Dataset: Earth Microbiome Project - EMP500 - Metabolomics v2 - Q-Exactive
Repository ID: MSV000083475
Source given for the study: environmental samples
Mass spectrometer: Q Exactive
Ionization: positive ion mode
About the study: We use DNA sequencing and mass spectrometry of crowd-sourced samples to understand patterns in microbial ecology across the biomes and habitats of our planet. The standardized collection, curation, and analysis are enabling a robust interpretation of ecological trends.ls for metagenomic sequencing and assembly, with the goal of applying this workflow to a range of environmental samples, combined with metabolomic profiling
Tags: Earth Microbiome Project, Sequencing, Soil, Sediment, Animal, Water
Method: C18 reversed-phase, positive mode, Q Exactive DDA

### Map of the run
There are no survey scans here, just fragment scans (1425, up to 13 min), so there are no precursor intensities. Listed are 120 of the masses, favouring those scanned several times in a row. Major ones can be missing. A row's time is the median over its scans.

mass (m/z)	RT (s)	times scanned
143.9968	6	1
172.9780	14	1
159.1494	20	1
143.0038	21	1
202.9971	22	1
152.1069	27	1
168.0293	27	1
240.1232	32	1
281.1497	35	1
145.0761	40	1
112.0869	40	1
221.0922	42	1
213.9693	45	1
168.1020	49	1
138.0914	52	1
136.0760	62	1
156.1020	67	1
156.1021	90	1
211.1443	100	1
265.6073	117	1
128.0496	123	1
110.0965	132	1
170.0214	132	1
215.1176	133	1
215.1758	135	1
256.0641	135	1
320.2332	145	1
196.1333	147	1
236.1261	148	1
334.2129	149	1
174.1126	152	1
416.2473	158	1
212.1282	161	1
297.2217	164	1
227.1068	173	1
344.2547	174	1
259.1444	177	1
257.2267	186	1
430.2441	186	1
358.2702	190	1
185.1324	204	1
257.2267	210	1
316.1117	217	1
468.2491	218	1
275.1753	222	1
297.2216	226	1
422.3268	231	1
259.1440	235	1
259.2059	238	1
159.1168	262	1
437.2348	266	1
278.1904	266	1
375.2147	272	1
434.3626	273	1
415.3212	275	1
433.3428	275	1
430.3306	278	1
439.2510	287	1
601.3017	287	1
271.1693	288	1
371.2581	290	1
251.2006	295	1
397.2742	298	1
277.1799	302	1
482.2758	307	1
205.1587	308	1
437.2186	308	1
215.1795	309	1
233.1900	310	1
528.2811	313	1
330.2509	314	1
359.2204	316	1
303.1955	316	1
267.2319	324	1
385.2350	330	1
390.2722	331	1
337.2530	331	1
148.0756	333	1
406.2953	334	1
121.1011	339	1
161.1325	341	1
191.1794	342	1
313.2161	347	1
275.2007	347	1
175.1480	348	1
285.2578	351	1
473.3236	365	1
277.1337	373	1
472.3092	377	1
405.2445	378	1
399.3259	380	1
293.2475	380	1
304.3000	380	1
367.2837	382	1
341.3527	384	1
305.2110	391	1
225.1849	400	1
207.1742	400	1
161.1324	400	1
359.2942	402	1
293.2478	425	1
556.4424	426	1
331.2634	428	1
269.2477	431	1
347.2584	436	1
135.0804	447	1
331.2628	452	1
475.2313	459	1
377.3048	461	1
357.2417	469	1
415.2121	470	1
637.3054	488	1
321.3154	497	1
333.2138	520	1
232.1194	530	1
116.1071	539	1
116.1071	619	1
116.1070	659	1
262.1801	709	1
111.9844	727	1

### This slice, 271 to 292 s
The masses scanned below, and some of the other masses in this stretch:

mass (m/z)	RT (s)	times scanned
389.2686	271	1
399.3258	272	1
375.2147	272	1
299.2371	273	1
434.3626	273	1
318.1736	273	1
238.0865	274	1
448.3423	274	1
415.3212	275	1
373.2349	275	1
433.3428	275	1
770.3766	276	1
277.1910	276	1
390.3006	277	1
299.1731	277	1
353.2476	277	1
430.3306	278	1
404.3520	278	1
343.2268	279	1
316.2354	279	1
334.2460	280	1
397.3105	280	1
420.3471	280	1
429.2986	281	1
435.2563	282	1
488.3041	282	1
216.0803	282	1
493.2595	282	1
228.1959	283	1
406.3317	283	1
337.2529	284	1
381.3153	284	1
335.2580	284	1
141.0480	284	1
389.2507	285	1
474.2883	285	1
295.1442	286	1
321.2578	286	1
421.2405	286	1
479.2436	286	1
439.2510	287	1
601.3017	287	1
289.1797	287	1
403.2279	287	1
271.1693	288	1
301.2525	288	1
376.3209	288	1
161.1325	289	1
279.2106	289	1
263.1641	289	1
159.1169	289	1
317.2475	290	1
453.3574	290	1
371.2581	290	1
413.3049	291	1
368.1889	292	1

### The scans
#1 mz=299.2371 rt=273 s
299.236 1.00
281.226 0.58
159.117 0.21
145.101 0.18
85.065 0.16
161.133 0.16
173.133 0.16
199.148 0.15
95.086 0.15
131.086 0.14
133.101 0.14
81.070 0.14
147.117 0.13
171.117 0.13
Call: [M+H-H2O]+ of pregnenolone (C21H32O2); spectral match. CC(=O)C1CCC2C3CC=C4CC(O)CCC4(C)C3CCC12C.
Fragment ions:
  299.236 C21H31O+ precursor
  281.226 C21H29+ loss of H2O
  199.148 C15H19+ loss of C6H12O
  173.133 C13H17+ loss of C8H14O
  171.117 C13H15+ loss of C8H16O
  161.133 C12H17+ loss of C9H14O
  159.117 C12H15+ loss of C9H16O
  131.086 C10H11+ loss of C11H20O
  95.086 C7H11+
  85.065 C5H9O+
  81.070 C6H9+

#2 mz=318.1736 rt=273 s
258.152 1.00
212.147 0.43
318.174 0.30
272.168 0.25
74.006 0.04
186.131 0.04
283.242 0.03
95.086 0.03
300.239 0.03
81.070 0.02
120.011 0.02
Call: Likely formula C15H27NO4S ([M+H]+, ion C15H28NO4S+). Confidence 0.81.
Fragment ions:
  318.174 C15H28NO4S+ precursor
  272.168 C14H26NO2S+ loss of CH2O2
  258.152 C13H24NO2S+ loss of C2H4O2
  212.147 C12H22NS+ loss of C3H6O4
  74.006 C2H4NS+

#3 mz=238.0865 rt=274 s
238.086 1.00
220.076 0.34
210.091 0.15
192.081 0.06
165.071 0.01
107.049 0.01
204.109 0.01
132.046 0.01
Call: Likely formula C15H11NO2 ([M+H]+, ion C15H12NO2+). Confidence 0.94.
Structure candidates for C15H11NO2 [M+H]+, most likely first:
  3-[(2-hydroxyphenyl)methylidene]-1H-indol-2-one, O=C1Nc2ccccc2C1=Cc1ccccc1O: 0.10
  3-[(4-hydroxyphenyl)methylidene]-1H-indol-2-one, O=C1Nc2ccccc2C1=Cc1ccc(O)cc1: 0.07
  2-[(2-hydroxyphenyl)methylidene]-1H-indol-3-one, O=C1C(=Cc2ccccc2O)Nc2ccccc21: 0.04
  other: 0.79
Fragment ions:
  238.086 C15H12NO2+ precursor
  220.076 C15H10NO+ loss of H2O
  210.091 C14H12NO+ loss of CO
  192.081 C14H10N+ loss of CH2O2

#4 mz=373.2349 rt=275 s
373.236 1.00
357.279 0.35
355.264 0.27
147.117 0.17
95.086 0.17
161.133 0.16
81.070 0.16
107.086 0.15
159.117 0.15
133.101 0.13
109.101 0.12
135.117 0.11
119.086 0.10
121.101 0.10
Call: Likely formula C21H34O4 ([M+Na]+, ion C21H34NaO4+). Confidence 0.71.
Structure candidates for C21H34O4 [M+Na]+, most likely first:
  Tetrahydrocorticosterone, CC12CC(O)C3C(CCC4CC(O)CCC43C)C1CCC2C(=O)CO: 0.38
  3,16,17-trihydroxy-17-acetyl-androstane, CC(=O)C1(O)C(O)CC2C3CCC4CC(O)CCC4(C)C3CCC21C: 0.07
  COC(=O)C1CC(O)C2C3CCC4CC(O)CCC4(C)C3CCC12C: 0.06
  COC(=O)C1CCC2C3CCC4CC(O)CCC4(C)C3CC(O)C12C: 0.05
  other: 0.44
Fragment ions:
  373.236 C21H34NaO4+ precursor
  161.133 C12H17+
  159.117 C12H15+
  119.086 C9H11+
  109.101 C8H13+
  107.086 C8H11+
  95.086 C7H11+
  81.070 C6H9+

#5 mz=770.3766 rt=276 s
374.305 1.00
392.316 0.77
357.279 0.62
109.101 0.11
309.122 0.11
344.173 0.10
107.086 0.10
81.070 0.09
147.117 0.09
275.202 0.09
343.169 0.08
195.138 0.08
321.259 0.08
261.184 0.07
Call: Fragments with one fitting formula: 109.101 C8H13+, 107.086 C8H11+, 81.070 C6H9+. No confident formula. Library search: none.

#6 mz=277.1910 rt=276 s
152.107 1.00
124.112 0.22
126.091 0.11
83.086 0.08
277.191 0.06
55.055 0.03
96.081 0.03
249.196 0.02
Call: Tentative composition C16H25N2O2+. Confidence 0.51.
Fragment ions:
  277.191 C16H25N2O2+ precursor
  152.107 C9H14NO+ loss of C7H11NO
  126.091 C7H12NO+ loss of C9H13NO
  124.112 C8H14N+ loss of C8H11NO2
  83.086 C6H11+ loss of C10H14N2O2

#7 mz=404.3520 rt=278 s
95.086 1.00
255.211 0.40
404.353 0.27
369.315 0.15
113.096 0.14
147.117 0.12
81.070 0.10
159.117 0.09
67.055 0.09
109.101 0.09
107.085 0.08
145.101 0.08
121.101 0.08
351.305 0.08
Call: Ion formula C26H46NO2+; adduct and structure open. Confidence 0.99. Likely class: Steroids and steroid derivatives.
Fragment ions:
  404.353 C26H46NO2+ precursor
  369.315 C26H41O+ loss of H2O + NH3
  351.305 C26H39+ loss of 2 H2O + NH3
  159.117 C12H15+
  113.096 C7H13O+
  109.101 C8H13+
  107.085 C8H11+
  95.086 C7H11+
  81.070 C6H9+
  67.055 C5H7+

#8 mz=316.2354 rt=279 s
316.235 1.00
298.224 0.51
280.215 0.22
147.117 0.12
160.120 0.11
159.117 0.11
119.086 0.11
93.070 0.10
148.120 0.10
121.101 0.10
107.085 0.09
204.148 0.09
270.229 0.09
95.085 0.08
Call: Ion formula C21H31O2+; adduct and structure open. The selected precursor is its M+1 isotope peak.

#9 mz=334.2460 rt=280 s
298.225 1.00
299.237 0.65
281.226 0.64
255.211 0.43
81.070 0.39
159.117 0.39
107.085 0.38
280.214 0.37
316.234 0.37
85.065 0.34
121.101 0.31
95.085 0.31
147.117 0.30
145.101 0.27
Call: Losses from the precursor: 2 H2O to 298.225, 3 H2O to 280.214. Fragments with one fitting formula: 107.085 C8H11+, 95.085 C7H11+, 85.065 C5H9O+, 81.070 C6H9+. No confident formula. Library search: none.

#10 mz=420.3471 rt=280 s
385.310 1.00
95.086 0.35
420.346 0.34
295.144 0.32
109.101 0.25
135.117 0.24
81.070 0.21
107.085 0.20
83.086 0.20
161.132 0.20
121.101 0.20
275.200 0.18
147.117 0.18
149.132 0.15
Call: Ion formula C26H46NO3+; adduct and structure open. Confidence 0.99. Likely class: Steroids and steroid derivatives.
Fragment ions:
  420.346 C26H46NO3+ precursor
  385.310 C26H41O2+ loss of H2O + NH3
  275.200 C18H27O2+ loss of C8H19NO
  161.132 C12H17+
  149.132 C11H17+
  109.101 C8H13+
  107.085 C8H11+
  95.086 C7H11+
  83.086 C6H11+
  81.070 C6H9+

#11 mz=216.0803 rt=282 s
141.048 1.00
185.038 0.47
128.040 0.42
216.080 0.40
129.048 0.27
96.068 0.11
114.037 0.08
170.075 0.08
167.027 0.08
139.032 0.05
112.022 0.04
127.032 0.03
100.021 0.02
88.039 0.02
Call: Ion formula C8H14N3O2S+; adduct and structure open. Confidence 0.96.
Fragment ions:
  216.080 C8H14N3O2S+ precursor
  185.038 C7H9N2O2S+ loss of CH5N
  170.075 C7H12N3S+ loss of CH2O2
  167.027 C7H7N2OS+
  141.048 C6H9N2S+ loss of C2H5NO2
  139.032 C6H7N2S+ loss of C2H7NO2
  129.048 C5H9N2S+ loss of C3H5NO2
  114.037 C5H8NS+ loss of C3H6N2O2

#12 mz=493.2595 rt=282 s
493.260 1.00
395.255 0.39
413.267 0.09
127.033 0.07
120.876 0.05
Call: Likely formula C25H42O6S ([M+Na]+, ion C25H42NaO6S+). Confidence 0.74. Likely class: Steroids and steroid derivatives. This ion alone may not settle the call.
Fragment ions:
  493.260 C25H42NaO6S+ precursor
  413.267 C24H38NaO4+ loss of CH4O2S

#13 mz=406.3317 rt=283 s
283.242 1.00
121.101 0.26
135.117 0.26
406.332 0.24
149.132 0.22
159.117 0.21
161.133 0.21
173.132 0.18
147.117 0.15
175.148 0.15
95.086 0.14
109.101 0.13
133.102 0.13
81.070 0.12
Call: Ion formula C25H44NO3+; adduct and structure open. Confidence 0.97. Likely class: Steroids and steroid derivatives.
Fragment ions:
  406.332 C25H44NO3+ precursor
  175.148 C13H19+
  173.132 C13H17+
  161.133 C12H17+
  159.117 C12H15+
  149.132 C11H17+
  109.101 C8H13+
  95.086 C7H11+
  81.070 C6H9+

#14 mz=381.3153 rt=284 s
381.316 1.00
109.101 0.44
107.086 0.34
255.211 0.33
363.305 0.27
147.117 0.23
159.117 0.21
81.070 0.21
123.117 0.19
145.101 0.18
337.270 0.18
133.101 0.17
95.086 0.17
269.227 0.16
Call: Ion formula C27H41O+; adduct and structure open. Confidence 0.99. Likely class: Steroids and steroid derivatives.
Fragment ions:
  381.316 C27H41O+ precursor
  363.305 C27H39+ loss of H2O
  269.227 C20H29+ loss of C7H12O
  255.211 C19H27+ loss of C8H14O
  159.117 C12H15+
  123.117 C9H15+
  109.101 C8H13+
  107.086 C8H11+
  95.086 C7H11+
  81.070 C6H9+

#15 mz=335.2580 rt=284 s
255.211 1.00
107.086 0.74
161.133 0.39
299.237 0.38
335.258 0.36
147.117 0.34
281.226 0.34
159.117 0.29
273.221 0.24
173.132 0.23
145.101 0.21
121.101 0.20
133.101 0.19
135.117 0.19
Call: C21H34O3, [M+H]+: 11-Keto-pregnanediol or an isomer (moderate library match). CC(O)C1CCC2C3CCC4CC(O)CCC4(C)C3C(=O)CC12C.
Fragment ions:
  335.258 C21H35O3+ precursor
  299.237 C21H31O+ loss of 2 H2O
  281.226 C21H29+ loss of 3 H2O
  255.211 C19H27+
  173.132 C13H17+ loss of C8H18O3
  161.133 C12H17+ loss of C9H18O3
  159.117 C12H15+ loss of C9H20O3
  107.086 C8H11+

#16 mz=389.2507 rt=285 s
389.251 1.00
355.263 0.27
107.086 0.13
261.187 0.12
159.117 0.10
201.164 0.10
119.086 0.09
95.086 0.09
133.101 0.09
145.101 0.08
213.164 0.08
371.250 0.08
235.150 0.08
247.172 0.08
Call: Losses from the precursor: H2S to 355.263. Fragments with one fitting formula: 159.117 C12H15+, 119.086 C9H11+, 107.086 C8H11+, 95.086 C7H11+. No confident formula. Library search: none.

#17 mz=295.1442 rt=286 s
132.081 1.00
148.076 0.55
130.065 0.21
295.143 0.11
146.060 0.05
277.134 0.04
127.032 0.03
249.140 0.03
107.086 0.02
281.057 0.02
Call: Tentative composition C18H19N2O2+. Confidence 0.66.
Fragment ions:
  295.143 C18H19N2O2+ precursor
  277.134 C18H17N2O+ loss of H2O
  148.076 C9H10NO+ loss of C9H9NO
  146.060 C9H8NO+ loss of C9H11NO
  132.081 C9H10N+ loss of C9H9NO2
  130.065 C9H8N+ loss of C9H11NO2

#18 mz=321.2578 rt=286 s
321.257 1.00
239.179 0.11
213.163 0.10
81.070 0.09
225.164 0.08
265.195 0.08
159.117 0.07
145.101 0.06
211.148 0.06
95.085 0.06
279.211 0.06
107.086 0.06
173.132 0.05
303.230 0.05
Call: Tentative composition C24H33+. Confidence 0.56.
Fragment ions:
  321.257 C24H33+ precursor
  279.211 C21H27+ loss of C3H6
  265.195 C20H25+ loss of C4H8
  239.179 C18H23+ loss of C6H10
  225.164 C17H21+ loss of C7H12
  213.163 C16H21+ loss of C8H12
  211.148 C16H19+ loss of C8H14
  173.132 C13H17+ loss of C11H16
  159.117 C12H15+ loss of C12H18
  107.086 C8H11+
  95.085 C7H11+
  81.070 C6H9+

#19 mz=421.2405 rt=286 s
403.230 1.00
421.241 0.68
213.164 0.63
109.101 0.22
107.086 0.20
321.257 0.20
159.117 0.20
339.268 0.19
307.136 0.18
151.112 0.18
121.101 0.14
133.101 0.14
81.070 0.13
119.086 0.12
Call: Level 3: related to the [M+H-2H2O]+ ion of Lithocholic acid, CC(CCC(=O)O)C1CCC2C3CCC4CC(O)CCC4(C)C3CCC12C, with +O3S (+79.9568 Da). That gives C24H37O4S+. The link is tentative.
Fragment ions:
  421.241 C24H37O4S+ precursor
  403.230 C24H35O3S+ loss of H2O
  307.136 C17H23O3S+ loss of C7H14O
  213.164 C16H21+
  159.117 C12H15+
  119.086 C9H11+
  109.101 C8H13+
  107.086 C8H11+
  81.070 C6H9+

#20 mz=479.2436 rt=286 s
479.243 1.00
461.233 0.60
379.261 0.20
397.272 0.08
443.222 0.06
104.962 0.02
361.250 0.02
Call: Losses from the precursor: H2O to 461.233, 2 H2O to 443.222. Candidate ion formulas, none certain: C24H40NaO6S+ 0.32; C27H37ClN2NaO2+ 0.08. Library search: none.

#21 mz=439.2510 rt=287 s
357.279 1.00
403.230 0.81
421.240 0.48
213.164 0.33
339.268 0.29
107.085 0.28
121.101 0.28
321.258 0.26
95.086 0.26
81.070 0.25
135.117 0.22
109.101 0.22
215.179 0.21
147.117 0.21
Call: Tentative composition C24H39O5S+. Confidence 0.70. Likely class: Steroids and steroid derivatives.
Fragment ions:
  421.240 C24H37O4S+ loss of H2O
  403.230 C24H35O3S+ loss of 2 H2O
  357.279 C24H37O2+ loss of H2O3S
  339.268 C24H35O+
  215.179 C16H23+
  213.164 C16H21+
  109.101 C8H13+
  107.085 C8H11+
  95.086 C7H11+
  81.070 C6H9+

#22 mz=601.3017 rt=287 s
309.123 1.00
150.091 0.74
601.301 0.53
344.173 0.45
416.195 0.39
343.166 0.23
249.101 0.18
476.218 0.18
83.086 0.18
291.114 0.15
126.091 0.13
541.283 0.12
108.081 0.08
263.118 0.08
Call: Likely formula C34H40N4O6 ([M+H]+, ion C34H41N4O6+). Confidence 0.94. Likely class: Tetrapyrroles and derivatives.
Fragment ions:
  601.301 C34H41N4O6+ precursor
  476.218 C27H30N3O5+ loss of C7H11NO
  416.195 C22H28N2O6+•
  344.173 C19H24N2O4+•
  309.123 C18H17N2O3+
  291.114 C18H15N2O2+
  263.118 C17H15N2O+
  150.091 C9H12NO+
  126.091 C7H12NO+
  108.081 C7H10N+
  83.086 C6H11+

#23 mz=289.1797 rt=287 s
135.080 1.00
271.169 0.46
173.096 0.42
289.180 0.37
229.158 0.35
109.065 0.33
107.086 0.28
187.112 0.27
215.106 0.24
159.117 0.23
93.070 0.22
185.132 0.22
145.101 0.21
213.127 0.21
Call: Ion formula C18H25O3+; adduct and structure open. Confidence 1.00.
Fragment ions:
  289.180 C18H25O3+ precursor
  271.169 C18H23O2+ loss of H2O
  229.158 C16H21O+ loss of C2H4O2
  215.106 C14H15O2+ loss of C4H10O
  213.127 C15H17O+ loss of C3H8O2
  187.112 C13H15O+ loss of C5H10O2
  185.132 C14H17+ loss of C4H8O3
  173.096 C12H13O+ loss of C6H12O2
  159.117 C12H15+ loss of C6H10O3
  135.080 C9H11O+ loss of C9H14O2
  109.065 C7H9O+ loss of C11H16O2
  107.086 C8H11+ loss of C10H14O3
  93.070 C7H9+ loss of C11H16O3

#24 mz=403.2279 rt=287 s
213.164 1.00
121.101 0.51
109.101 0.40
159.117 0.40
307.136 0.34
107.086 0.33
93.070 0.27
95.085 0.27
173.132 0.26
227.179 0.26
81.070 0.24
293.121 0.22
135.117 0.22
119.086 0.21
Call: Fragments with one fitting formula: 173.132 C13H17+, 159.117 C12H15+, 119.086 C9H11+, 109.101 C8H13+, 107.086 C8H11+, 95.085 C7H11+, 93.070 C7H9+, 81.070 C6H9+. Candidate ion formulas, none certain: C27H31O3+ 0.10. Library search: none.

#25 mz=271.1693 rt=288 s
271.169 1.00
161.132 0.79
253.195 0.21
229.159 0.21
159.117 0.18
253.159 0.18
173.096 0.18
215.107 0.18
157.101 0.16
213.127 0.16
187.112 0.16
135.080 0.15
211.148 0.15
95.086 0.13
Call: Ion formula C18H23O2+; adduct and structure open. Confidence 1.00.
Fragment ions:
  271.169 C18H23O2+ precursor
  253.159 C18H21O+ loss of H2O
  229.159 C16H21O+ loss of C2H2O
  215.107 C14H15O2+ loss of C4H8
  213.127 C15H17O+ loss of C3H6O
  211.148 C16H19+ loss of C2H4O2
  187.112 C13H15O+ loss of C5H8O
  173.096 C12H13O+ loss of C6H10O
  161.132 C12H17+ loss of C6H6O2
  159.117 C12H15+ loss of C6H8O2
  157.101 C12H13+ loss of C6H10O2
  135.080 C9H11O+ loss of C9H12O
  95.086 C7H11+ loss of C11H12O2

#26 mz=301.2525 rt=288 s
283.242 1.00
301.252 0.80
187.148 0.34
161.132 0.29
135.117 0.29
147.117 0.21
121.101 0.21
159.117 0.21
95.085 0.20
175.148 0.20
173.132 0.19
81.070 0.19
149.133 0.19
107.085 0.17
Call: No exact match. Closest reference: Androsterone, CC12CCC3C(CCC4CC(O)CCC43C)C1CCC2=O ([M+H-H2O]+ 273.2213), shifted by +28.0313 (+C2H4). That gives C21H33O+. The link is tentative.
Fragment ions:
  301.252 C21H33O+ precursor
  283.242 C21H31+ loss of H2O
  187.148 C14H19+ loss of C7H14O
  175.148 C13H19+ loss of C8H14O
  173.132 C13H17+ loss of C8H16O
  161.132 C12H17+ loss of C9H16O
  159.117 C12H15+ loss of C9H18O
  149.133 C11H17+ loss of C10H16O
  107.085 C8H11+ loss of C13H22O
  95.085 C7H11+
  81.070 C6H9+

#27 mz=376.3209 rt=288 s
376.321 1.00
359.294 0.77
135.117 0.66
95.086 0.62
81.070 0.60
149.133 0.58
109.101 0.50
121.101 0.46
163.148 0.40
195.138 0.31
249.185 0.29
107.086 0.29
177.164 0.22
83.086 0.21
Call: Ion formula C24H42NO2+; adduct and structure open. Confidence 1.00. Likely class: Steroids and steroid derivatives.
Fragment ions:
  376.321 C24H42NO2+ precursor
  359.294 C24H39O2+ loss of NH3
  249.185 C16H25O2+ loss of C8H17N
  195.138 C12H19O2+ loss of C12H23N
  177.164 C13H21+ loss of C11H21NO2
  163.148 C12H19+
  149.133 C11H17+
  109.101 C8H13+
  107.086 C8H11+
  95.086 C7H11+
  83.086 C6H11+
  81.070 C6H9+

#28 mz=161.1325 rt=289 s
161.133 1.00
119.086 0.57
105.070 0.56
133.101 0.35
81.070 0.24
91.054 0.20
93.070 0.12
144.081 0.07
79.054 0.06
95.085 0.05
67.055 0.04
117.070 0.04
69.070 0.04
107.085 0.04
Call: Ion formula C12H17+; adduct and structure open. Possibly formed in the source. Confidence 0.99.
Fragment ions:
  161.133 C12H17+ precursor
  119.086 C9H11+ loss of C3H6
  117.070 C9H9+ loss of C3H8
  107.085 C8H11+ loss of C4H6
  105.070 C8H9+ loss of C4H8
  95.085 C7H11+ loss of C5H6
  93.070 C7H9+ loss of C5H8
  91.054 C7H7+ loss of C5H10
  81.070 C6H9+ loss of C6H8
  79.054 C6H7+ loss of C6H10
  69.070 C5H9+ loss of C7H8
  67.055 C5H7+ loss of C7H10

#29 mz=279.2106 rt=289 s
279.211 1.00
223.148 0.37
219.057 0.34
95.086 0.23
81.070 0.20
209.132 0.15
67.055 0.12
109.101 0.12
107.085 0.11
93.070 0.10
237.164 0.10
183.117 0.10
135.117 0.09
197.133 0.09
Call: Losses from the precursor: C3H6 to 237.164, C4H8 to 223.148. Fragments with one fitting formula: 109.101 C8H13+, 107.085 C8H11+, 95.086 C7H11+, 93.070 C7H9+, 81.070 C6H9+, 67.055 C5H7+. No confident formula. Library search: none.

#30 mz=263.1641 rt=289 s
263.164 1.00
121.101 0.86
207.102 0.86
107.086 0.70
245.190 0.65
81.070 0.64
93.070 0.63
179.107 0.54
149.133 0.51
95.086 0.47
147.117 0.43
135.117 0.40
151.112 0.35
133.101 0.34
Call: Ion formula C16H23O3+; adduct and structure open. Confidence 0.99.
Fragment ions:
  263.164 C16H23O3+ precursor
  207.102 C12H15O3+ loss of C4H8
  179.107 C11H15O2+ loss of C5H8O
  151.112 C10H15O+ loss of C6H8O2
  149.133 C11H17+ loss of C5H6O3
  107.086 C8H11+ loss of C8H12O3
  95.086 C7H11+ loss of C9H12O3
  93.070 C7H9+ loss of C9H14O3
  81.070 C6H9+ loss of C10H14O3

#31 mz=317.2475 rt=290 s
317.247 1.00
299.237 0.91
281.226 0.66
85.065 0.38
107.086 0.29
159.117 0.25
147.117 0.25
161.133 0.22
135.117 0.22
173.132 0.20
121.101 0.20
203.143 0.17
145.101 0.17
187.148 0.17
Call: Tentative: pregnenolone (C21H32O2, [M+H]+), CC(=O)C1CCC2C3CC=C4CC(O)CCC4(C)C3CCC12C, or a close isomer. Belongs to Lipids and lipid-like molecules > Steroids and steroid derivatives.
Fragment ions:
  317.247 C21H33O2+ precursor
  299.237 C21H31O+ loss of H2O
  281.226 C21H29+ loss of 2 H2O
  187.148 C14H19+ loss of C7H14O2
  173.132 C13H17+ loss of C8H16O2
  161.133 C12H17+ loss of C9H16O2
  159.117 C12H15+ loss of C9H18O2
  107.086 C8H11+
  85.065 C5H9O+

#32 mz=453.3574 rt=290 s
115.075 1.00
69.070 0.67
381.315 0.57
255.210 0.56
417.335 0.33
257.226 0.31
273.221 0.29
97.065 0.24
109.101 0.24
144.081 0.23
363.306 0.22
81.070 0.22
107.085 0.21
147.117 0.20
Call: Likely formula C27H48O5 ([M+H]+, ion C27H49O5+). Confidence 0.96. Likely class: Steroids and steroid derivatives.
Fragment ions:
  381.315 C27H41O+
  363.306 C27H39+
  115.075 C6H11O2+
  109.101 C8H13+
  107.085 C8H11+
  97.065 C6H9O+
  81.070 C6H9+
  69.070 C5H9+

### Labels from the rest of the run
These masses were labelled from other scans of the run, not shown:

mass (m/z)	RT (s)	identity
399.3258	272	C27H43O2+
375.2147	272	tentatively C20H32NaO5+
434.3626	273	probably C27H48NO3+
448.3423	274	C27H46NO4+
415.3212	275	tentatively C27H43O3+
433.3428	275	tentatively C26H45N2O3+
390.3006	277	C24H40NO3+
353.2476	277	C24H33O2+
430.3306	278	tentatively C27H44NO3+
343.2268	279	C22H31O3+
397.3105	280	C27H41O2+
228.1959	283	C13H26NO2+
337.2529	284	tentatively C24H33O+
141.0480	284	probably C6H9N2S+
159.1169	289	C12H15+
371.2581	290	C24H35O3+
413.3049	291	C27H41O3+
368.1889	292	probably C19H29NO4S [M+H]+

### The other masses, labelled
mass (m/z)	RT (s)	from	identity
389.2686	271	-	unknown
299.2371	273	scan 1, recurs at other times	putatively pregnenolone, C21H32O2 [M+H-H2O]+ (perhaps background, or a peak's tail)
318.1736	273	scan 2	probably C15H27NO4S [M+H]+
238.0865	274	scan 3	probably C15H11NO2 [M+H]+
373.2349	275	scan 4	probably C21H34O4 [M+Na]+
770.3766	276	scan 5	unknown
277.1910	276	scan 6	tentatively C16H25N2O2+
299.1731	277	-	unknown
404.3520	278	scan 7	C26H46NO2+
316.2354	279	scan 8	perhaps an isotope peak of C21H31O2+
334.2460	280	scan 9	unknown
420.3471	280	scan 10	C26H46NO3+
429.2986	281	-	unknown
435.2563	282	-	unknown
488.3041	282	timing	probably [M+NH4]+ of the molecule that gives 493.2595 (C25H42O6S)
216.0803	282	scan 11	C8H14N3O2S+
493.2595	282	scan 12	probably C25H42O6S [M+Na]+
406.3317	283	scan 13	C25H44NO3+
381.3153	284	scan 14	C27H41O+
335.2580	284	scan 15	tentatively 11-Keto-pregnanediol or an isomer, C21H34O3 [M+H]+
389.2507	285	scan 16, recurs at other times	unknown (perhaps background, or a peak's tail)
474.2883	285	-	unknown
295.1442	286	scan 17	tentatively C18H19N2O2+
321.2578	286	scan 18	tentatively C24H33+
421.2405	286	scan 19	C24H37O4S+
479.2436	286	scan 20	unknown
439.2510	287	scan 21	tentatively C24H39O5S+
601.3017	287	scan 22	probably C34H40N4O6 [M+H]+
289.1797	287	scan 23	C18H25O3+
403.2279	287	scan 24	unknown
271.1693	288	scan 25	C18H23O2+
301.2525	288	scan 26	C21H33O+
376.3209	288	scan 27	C24H42NO2+
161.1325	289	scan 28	C12H17+
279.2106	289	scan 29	unknown
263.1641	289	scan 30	C16H23O3+
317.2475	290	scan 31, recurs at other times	tentatively pregnenolone or an isomer, C21H32O2 [M+H]+ (perhaps background, or a peak's tail)
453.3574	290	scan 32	probably C27H48O5 [M+H]+

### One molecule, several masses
- At 282 s, 2 masses probably come from one molecule, C25H42O6S: 493.2595 [M+Na]+ and 488.3041 [M+NH4]+.